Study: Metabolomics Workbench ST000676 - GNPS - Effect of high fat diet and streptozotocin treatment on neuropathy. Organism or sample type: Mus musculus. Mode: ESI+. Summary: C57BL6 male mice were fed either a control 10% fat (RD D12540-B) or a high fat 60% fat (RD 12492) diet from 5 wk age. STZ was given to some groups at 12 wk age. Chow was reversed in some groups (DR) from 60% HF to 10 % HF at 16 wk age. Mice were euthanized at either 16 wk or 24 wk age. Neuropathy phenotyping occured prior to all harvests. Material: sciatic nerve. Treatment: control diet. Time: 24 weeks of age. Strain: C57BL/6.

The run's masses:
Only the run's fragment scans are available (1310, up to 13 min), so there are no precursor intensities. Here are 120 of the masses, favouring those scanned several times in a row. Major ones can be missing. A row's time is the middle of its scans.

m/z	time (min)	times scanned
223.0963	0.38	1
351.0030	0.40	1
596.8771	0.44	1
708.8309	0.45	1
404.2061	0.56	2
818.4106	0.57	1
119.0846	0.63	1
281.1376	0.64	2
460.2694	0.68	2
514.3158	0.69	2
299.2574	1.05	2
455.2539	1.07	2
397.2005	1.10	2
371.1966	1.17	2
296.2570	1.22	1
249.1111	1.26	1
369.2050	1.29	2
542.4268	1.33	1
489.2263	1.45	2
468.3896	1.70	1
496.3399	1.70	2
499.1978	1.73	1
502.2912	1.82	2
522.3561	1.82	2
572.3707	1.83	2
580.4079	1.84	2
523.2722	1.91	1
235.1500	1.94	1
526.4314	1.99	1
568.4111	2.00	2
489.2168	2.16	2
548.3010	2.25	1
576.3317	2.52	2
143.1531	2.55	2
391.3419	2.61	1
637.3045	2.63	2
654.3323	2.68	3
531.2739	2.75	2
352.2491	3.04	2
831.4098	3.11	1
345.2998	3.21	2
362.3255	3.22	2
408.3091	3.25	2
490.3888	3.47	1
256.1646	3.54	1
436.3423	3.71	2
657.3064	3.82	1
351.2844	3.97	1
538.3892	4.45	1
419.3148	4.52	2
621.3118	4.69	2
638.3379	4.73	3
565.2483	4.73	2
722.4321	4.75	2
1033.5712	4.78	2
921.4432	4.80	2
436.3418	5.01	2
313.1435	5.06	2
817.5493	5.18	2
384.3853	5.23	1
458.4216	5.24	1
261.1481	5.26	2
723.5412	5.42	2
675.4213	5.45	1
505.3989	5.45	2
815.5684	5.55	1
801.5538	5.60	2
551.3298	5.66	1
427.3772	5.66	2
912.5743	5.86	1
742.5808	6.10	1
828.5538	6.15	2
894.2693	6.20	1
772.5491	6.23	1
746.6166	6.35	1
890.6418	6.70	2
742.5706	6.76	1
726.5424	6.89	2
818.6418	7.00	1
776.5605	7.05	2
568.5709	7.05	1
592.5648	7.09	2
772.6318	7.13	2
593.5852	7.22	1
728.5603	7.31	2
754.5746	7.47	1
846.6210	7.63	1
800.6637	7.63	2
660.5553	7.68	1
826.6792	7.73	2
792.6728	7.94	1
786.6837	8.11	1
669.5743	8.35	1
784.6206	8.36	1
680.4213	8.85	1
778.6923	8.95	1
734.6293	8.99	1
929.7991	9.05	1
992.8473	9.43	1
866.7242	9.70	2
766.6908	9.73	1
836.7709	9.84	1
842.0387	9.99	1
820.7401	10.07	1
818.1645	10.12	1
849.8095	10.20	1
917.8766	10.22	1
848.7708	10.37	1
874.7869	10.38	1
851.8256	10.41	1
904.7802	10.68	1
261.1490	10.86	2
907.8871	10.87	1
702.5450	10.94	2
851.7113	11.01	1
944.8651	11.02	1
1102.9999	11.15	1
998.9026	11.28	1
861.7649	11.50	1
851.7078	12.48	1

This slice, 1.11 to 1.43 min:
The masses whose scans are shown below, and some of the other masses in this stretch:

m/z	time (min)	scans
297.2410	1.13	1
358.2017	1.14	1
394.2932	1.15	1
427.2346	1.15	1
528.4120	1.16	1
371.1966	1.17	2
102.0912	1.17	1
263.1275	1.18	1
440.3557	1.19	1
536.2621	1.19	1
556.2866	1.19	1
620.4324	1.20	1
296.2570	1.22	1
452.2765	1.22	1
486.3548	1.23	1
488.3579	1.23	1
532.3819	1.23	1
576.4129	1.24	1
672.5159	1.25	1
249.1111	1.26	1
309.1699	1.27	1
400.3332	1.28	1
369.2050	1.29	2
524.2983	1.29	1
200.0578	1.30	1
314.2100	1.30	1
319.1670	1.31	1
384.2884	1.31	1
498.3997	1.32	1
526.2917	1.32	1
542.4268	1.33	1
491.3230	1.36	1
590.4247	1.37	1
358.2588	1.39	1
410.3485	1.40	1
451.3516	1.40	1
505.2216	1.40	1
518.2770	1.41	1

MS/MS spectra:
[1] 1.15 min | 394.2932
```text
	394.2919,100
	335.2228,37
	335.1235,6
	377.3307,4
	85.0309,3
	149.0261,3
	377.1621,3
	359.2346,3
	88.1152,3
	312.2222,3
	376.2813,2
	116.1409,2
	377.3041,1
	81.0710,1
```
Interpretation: The ion is C21H41NNaO4+. This scan alone may not settle the call.

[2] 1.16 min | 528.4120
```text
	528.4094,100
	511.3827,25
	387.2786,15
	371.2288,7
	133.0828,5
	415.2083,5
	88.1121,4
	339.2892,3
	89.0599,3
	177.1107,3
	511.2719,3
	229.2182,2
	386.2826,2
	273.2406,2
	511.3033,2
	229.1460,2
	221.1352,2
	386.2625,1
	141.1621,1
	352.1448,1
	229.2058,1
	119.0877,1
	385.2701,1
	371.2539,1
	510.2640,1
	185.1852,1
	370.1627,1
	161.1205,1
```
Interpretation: The ion is C26H58NO9+. This scan alone may not settle the call.

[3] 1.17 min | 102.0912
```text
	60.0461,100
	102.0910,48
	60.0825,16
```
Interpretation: Ion formula probably C5H12NO+. Much of the strong signal is not assigned to this ion.

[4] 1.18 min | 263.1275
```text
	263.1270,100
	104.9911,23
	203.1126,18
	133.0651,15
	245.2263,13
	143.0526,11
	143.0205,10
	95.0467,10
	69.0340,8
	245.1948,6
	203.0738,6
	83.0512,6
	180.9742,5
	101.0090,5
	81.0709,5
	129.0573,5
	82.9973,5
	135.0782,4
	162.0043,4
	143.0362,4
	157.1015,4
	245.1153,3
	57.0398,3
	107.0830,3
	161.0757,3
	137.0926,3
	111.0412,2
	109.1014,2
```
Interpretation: Ion formula probably C15H19O4+. This scan alone may not settle the call.

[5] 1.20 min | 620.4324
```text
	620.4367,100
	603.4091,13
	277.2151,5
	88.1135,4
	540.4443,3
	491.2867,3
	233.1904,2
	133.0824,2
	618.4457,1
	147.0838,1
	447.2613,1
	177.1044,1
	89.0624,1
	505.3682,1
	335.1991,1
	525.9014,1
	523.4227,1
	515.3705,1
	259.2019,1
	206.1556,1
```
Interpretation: Ion formula probably C32H62NO10+. This scan alone may not settle the call. Confidence 0.69.
Fragment ions:
  m/z 620.4367 C32H62NO10+ (precursor)
  m/z 603.4091 C32H59O10+ (NH3 lost)
  m/z 505.3682 C27H53O8+ (C5H9NO2 lost)
  m/z 335.1991 C23H27O2+
  m/z 277.2151 C18H29O2+
  m/z 233.1904 C16H25O+
Ranked candidates for C32H58O10 [M+NH4]+:
  CCCCCCCCc1ccc(OCCOCCOCCOCCOCCOCCOCCOCCOCCO)cc1, p=35%
  not listed, p=65%

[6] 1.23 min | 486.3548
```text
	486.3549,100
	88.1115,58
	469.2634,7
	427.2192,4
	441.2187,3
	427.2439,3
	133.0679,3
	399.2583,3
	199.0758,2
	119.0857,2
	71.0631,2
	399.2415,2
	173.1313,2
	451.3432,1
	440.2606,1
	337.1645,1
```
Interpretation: Small ions: 88.1115 C5H14N+. Candidate ion formulas, none certain: C30H48NO4+ 0.09.

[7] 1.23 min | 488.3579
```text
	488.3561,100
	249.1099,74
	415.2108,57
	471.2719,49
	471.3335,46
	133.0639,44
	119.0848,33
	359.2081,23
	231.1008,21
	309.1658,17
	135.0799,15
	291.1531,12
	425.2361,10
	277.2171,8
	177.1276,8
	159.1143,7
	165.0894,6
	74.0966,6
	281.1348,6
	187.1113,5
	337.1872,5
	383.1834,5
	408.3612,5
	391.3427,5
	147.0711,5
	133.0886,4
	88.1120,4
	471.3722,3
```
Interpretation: Likely CC(C)(C)CC(C)(C)c1ccc(OCCOCCOCCOCCOCCOCCO)cc1 (C26H46O7, [M+NH4]+).

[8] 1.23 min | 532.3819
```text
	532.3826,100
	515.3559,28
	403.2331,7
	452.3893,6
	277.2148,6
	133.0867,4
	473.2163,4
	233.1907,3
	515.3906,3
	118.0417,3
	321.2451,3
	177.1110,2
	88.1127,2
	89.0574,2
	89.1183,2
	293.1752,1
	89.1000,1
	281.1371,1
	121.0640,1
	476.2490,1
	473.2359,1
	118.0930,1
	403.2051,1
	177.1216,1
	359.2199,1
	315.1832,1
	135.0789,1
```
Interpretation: [M+NH4]+ of C28H50O8; best candidate, uncertain: CC(C)(C)CC(C)(C)c1ccc(OCCOCCOCCOCCOCCOCCOCCO)cc1. Confidence 0.61. Likely class: Benzene and substituted derivatives. This scan alone may not settle the call.
Fragment ions:
  m/z 532.3826 C28H54NO8+ (precursor)
  m/z 515.3559 C28H51O8+ (NH3 lost)
  m/z 403.2331 C20H35O8+ (C8H19N lost)
  m/z 277.2148 C18H29O2+
  m/z 233.1907 C16H25O+
Ranked candidates for C28H50O8 [M+NH4]+:
  CC(C)(C)CC(C)(C)c1ccc(OCCOCCOCCOCCOCCOCCOCCO)cc1, p=61%
  not listed, p=39%

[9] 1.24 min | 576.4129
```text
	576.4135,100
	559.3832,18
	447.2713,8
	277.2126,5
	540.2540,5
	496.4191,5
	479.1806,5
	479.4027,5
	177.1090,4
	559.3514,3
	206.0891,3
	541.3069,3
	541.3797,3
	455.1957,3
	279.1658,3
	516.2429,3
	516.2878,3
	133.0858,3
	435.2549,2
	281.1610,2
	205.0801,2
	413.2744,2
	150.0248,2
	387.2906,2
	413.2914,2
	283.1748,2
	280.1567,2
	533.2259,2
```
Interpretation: Neutral losses: NH3 to 559.3832. Small ions: 133.0858 C6H13O3+.

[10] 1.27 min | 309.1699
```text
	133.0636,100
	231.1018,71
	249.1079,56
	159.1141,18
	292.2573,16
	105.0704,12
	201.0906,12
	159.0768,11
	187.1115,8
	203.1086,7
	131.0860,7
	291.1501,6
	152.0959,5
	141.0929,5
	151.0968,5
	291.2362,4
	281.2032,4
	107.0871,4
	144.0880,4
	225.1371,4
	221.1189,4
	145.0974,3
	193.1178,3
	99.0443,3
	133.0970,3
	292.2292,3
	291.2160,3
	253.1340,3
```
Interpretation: Ion formula probably C17H25O5+. This scan alone may not settle the call. Confidence 0.73.
Fragment ions:
  m/z 231.1018 C14H15O3+
  m/z 187.1115 C13H15O+ (C4H10O4 lost)
  m/z 151.0968 C6H15O4+ (C11H10O lost)
  m/z 133.0636 C9H9O+ (C8H16O4 lost)
  m/z 131.0860 C10H11+ (C7H14O5 lost)
  m/z 105.0704 C8H9+

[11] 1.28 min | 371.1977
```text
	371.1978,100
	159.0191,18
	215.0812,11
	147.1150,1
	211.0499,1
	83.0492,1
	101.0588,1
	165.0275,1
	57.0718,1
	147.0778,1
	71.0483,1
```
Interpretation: Likely metal adduct ion. Confidence 0.51.

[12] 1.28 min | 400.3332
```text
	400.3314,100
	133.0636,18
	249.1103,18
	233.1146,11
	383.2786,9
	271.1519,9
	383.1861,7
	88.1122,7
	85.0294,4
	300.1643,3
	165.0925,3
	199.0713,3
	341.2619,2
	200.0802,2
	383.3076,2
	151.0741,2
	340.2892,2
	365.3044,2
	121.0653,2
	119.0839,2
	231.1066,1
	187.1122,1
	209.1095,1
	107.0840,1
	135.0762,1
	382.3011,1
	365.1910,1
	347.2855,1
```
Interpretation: Small ions: 121.0653 C8H9O+, 88.1122 C5H14N+.

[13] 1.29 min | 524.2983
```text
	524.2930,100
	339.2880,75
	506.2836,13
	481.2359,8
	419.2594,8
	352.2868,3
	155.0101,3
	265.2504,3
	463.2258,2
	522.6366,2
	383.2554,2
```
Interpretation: A weak lead: LPS 18:1, C24H46NO9P, [M+H]+. Confidence 0.52.
Fragment ions:
  m/z 524.2930 C24H47NO9P+ (precursor)
  m/z 506.2836 C24H45NO8P+ (H2O lost)
  m/z 339.2880 C21H39O3+ (C3H8NO6P lost)
  m/z 155.0101 C3H8O5P+

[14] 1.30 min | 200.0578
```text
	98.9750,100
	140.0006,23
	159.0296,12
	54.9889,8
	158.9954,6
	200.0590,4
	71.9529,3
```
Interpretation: Reads as calcium adduct ion (CaC7H14NO3+). Confidence 0.58.

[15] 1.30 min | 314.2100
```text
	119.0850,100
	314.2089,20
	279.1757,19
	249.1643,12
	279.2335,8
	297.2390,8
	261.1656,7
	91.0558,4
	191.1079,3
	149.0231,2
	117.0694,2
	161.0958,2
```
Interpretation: Ion formula probably C20H28NO2+. This scan alone may not settle the call. Confidence 0.74.
Fragment ions:
  m/z 314.2089 C20H28NO2+ (precursor)
  m/z 249.1643 C19H21+
  m/z 119.0850 C9H11+ (C11H17NO2 lost)

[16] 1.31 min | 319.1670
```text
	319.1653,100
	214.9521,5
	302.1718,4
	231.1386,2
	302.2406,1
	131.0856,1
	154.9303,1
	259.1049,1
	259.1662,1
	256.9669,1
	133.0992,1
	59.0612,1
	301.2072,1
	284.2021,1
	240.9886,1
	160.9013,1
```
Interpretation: The ion is C20H24NaO2+. This ion alone may not settle the call.

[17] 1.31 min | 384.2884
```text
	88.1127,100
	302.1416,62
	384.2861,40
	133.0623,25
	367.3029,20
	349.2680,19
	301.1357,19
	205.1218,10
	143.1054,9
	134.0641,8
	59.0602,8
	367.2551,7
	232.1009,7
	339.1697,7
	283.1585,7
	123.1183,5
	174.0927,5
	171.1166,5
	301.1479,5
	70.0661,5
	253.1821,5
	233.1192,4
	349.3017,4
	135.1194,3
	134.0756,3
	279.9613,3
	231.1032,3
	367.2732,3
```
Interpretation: Small ions: 171.1166 C13H15+, 88.1127 C5H14N+, 59.0602 C2H7N2+.

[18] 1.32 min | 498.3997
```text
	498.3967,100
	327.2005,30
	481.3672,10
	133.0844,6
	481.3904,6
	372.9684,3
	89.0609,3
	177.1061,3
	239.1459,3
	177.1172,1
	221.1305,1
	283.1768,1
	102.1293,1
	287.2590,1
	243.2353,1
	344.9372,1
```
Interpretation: Tentatively CCCCCCCCCCCOCCOCCOCCOCCOCCOCCOCCO or a related isomer (C25H52O8, [M+NH4]+). Confidence 0.54. Likely class: Organooxygen compounds. This scan alone may not settle the call.
Fragment ions:
  m/z 498.3967 C25H56NO8+ (precursor)
  m/z 327.2005 C14H31O8+ (C11H25N lost)
  m/z 133.0844 C6H13O3+

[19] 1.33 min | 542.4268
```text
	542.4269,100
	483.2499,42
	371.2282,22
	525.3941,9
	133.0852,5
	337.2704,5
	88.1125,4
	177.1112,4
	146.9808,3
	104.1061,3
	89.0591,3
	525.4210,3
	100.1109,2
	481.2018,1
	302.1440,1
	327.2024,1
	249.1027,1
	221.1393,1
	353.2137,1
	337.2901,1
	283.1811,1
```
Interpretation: The ion is C27H60NO9+.

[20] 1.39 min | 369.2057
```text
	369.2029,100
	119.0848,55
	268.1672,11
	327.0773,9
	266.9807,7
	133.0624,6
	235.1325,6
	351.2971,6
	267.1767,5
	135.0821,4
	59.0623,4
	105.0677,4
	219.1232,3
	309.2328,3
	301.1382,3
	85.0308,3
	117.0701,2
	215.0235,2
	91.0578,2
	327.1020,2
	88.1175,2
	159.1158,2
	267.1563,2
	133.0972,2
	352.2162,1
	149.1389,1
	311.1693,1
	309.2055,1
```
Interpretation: Ion formula probably C23H29O4+. This scan alone may not settle the call. Confidence 0.79.
Fragment ions:
  m/z 369.2029 C23H29O4+ (precursor)
  m/z 268.1672 C15H24O4+•
  m/z 235.1325 C14H19O3+ (C9H10O lost)
  m/z 119.0848 C9H11+
  m/z 117.0701 C9H9+

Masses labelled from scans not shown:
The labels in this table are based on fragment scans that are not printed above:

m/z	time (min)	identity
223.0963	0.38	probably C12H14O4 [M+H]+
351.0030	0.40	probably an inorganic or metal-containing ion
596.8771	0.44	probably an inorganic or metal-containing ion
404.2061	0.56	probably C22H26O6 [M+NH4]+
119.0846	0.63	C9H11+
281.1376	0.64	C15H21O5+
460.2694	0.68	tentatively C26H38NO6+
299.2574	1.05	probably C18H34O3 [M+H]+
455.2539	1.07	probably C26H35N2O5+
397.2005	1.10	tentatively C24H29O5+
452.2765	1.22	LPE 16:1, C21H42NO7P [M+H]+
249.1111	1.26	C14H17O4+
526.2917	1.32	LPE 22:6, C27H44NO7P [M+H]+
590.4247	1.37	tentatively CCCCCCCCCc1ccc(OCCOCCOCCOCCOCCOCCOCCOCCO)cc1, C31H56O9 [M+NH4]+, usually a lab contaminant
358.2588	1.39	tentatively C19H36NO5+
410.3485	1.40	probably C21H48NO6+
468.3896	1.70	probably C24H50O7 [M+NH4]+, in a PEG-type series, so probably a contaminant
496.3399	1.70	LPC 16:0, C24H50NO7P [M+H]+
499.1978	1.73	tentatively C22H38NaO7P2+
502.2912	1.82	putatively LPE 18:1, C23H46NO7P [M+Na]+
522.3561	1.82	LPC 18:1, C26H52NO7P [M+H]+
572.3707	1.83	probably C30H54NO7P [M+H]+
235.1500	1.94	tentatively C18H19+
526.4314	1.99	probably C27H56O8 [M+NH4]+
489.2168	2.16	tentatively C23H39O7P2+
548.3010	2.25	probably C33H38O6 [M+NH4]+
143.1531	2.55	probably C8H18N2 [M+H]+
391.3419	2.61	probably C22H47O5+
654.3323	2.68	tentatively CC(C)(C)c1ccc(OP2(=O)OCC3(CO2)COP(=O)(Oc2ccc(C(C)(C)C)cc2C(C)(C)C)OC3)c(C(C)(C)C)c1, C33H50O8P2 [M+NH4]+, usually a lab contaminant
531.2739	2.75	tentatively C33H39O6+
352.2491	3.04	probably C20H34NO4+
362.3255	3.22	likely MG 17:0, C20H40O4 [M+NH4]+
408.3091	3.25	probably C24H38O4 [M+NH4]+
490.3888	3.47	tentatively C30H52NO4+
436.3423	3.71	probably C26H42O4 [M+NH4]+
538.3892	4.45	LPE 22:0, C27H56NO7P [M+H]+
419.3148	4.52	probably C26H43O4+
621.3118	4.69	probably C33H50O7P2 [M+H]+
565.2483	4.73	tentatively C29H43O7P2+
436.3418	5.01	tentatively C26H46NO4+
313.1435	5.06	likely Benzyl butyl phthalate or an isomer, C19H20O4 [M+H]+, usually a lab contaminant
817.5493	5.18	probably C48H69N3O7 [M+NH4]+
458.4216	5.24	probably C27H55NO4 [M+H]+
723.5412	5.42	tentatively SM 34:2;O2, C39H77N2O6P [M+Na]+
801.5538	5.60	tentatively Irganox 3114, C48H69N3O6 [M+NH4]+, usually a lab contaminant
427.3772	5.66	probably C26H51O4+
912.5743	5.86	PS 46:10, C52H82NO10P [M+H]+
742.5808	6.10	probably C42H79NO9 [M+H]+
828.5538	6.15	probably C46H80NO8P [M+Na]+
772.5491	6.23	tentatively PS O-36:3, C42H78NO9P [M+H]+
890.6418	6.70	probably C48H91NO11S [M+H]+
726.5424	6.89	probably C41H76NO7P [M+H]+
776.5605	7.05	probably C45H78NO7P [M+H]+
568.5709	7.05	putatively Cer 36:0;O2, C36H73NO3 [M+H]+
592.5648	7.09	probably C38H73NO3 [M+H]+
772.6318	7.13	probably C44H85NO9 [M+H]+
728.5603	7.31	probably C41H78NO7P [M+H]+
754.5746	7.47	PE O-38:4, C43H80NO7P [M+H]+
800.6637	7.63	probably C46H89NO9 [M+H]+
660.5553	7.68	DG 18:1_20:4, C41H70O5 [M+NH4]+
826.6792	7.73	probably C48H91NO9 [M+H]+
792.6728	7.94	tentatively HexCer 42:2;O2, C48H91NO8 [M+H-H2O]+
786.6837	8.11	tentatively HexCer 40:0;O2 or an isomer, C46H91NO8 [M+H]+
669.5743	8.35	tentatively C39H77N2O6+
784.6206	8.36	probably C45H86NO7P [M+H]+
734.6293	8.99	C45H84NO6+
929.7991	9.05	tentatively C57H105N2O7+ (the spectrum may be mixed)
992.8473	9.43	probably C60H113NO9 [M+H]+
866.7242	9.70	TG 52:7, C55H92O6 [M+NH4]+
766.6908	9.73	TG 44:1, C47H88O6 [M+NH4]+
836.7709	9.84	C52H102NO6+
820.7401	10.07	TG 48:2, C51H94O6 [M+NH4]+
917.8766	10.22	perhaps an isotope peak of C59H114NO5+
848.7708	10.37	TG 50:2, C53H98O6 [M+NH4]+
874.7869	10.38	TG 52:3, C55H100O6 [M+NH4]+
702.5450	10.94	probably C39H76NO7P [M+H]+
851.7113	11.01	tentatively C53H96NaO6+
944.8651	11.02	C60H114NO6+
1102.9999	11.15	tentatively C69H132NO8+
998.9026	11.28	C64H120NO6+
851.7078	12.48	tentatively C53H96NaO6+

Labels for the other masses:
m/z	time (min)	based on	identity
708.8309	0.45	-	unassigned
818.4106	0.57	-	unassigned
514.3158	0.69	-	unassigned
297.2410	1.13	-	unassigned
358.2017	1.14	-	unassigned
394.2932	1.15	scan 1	probably C21H41NNaO4+
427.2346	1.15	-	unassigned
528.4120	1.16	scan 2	probably C26H58NO9+
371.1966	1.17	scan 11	probably a metal adduct ion
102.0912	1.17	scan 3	tentatively C5H12NO+ (the spectrum may be mixed)
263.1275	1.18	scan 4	tentatively C15H19O4+
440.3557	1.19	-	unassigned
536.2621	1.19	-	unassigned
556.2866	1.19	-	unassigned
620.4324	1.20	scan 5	tentatively C32H62NO10+
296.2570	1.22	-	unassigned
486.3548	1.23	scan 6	unassigned
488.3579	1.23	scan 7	likely CC(C)(C)CC(C)(C)c1ccc(OCCOCCOCCOCCOCCOCCO)cc1, C26H46O7 [M+NH4]+, usually a lab contaminant
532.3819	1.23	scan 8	tentatively CC(C)(C)CC(C)(C)c1ccc(OCCOCCOCCOCCOCCOCCOCCO)cc1, C28H50O8 [M+NH4]+, usually a lab contaminant
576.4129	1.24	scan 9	unassigned
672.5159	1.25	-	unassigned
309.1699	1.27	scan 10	tentatively C17H25O5+
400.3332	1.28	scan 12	unassigned
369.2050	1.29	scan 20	tentatively C23H29O4+
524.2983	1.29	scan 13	tentatively LPS 18:1, C24H46NO9P [M+H]+
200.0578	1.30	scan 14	probably a calcium adduct ion
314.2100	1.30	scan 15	tentatively C20H28NO2+
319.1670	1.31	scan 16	probably C20H24NaO2+
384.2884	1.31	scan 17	unassigned
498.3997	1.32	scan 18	tentatively CCCCCCCCCCCOCCOCCOCCOCCOCCOCCOCCO or an isomer, C25H52O8 [M+NH4]+, usually a lab contaminant
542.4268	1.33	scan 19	probably C27H60NO9+
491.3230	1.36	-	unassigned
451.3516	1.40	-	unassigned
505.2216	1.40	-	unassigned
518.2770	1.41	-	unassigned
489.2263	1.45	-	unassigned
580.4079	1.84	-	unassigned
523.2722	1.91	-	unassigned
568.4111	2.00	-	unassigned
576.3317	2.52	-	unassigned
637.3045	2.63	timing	probably [M+H]+ of the molecule that gives 654.3323 (C33H50O8P2), usually a lab contaminant
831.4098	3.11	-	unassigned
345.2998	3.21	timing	probably [M+H]+ of the molecule that gives 362.3255 (likely MG 17:0)
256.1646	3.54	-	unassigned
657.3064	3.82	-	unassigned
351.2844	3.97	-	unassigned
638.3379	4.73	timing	probably [M+NH4]+ of the molecule that gives 621.3118 (C33H50O7P2)
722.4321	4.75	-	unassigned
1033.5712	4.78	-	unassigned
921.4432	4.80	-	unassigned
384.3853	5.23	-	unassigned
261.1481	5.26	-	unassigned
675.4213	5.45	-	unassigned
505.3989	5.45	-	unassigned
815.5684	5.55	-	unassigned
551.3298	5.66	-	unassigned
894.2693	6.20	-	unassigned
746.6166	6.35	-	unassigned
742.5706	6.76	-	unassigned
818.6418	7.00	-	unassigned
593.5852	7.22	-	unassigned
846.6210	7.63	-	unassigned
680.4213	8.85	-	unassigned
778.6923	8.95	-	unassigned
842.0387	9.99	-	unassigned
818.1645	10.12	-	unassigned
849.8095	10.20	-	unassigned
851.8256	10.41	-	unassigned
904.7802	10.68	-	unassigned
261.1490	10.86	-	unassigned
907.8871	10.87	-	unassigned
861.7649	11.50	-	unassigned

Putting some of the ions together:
- At 2.68 min, 2 masses probably come from one molecule, tentatively CC(C)(C)c1ccc(OP2(=O)OCC3(CO2)COP(=O)(Oc2ccc(C(C)(C)C)cc2C(C)(C)C)OC3)c(C(C)(C)C)c1 (C33H50O8P2), usually a lab contaminant: 654.3323 [M+NH4]+ and 637.3045 [M+H]+.
- At 3.22 min, 2 masses probably come from one molecule, likely MG 17:0 (C20H40O4): 362.3255 [M+NH4]+ and 345.2998 [M+H]+.
- At 4.69 min, 2 masses probably come from one molecule, C33H50O7P2: 621.3118 [M+H]+ and 638.3379 [M+NH4]+.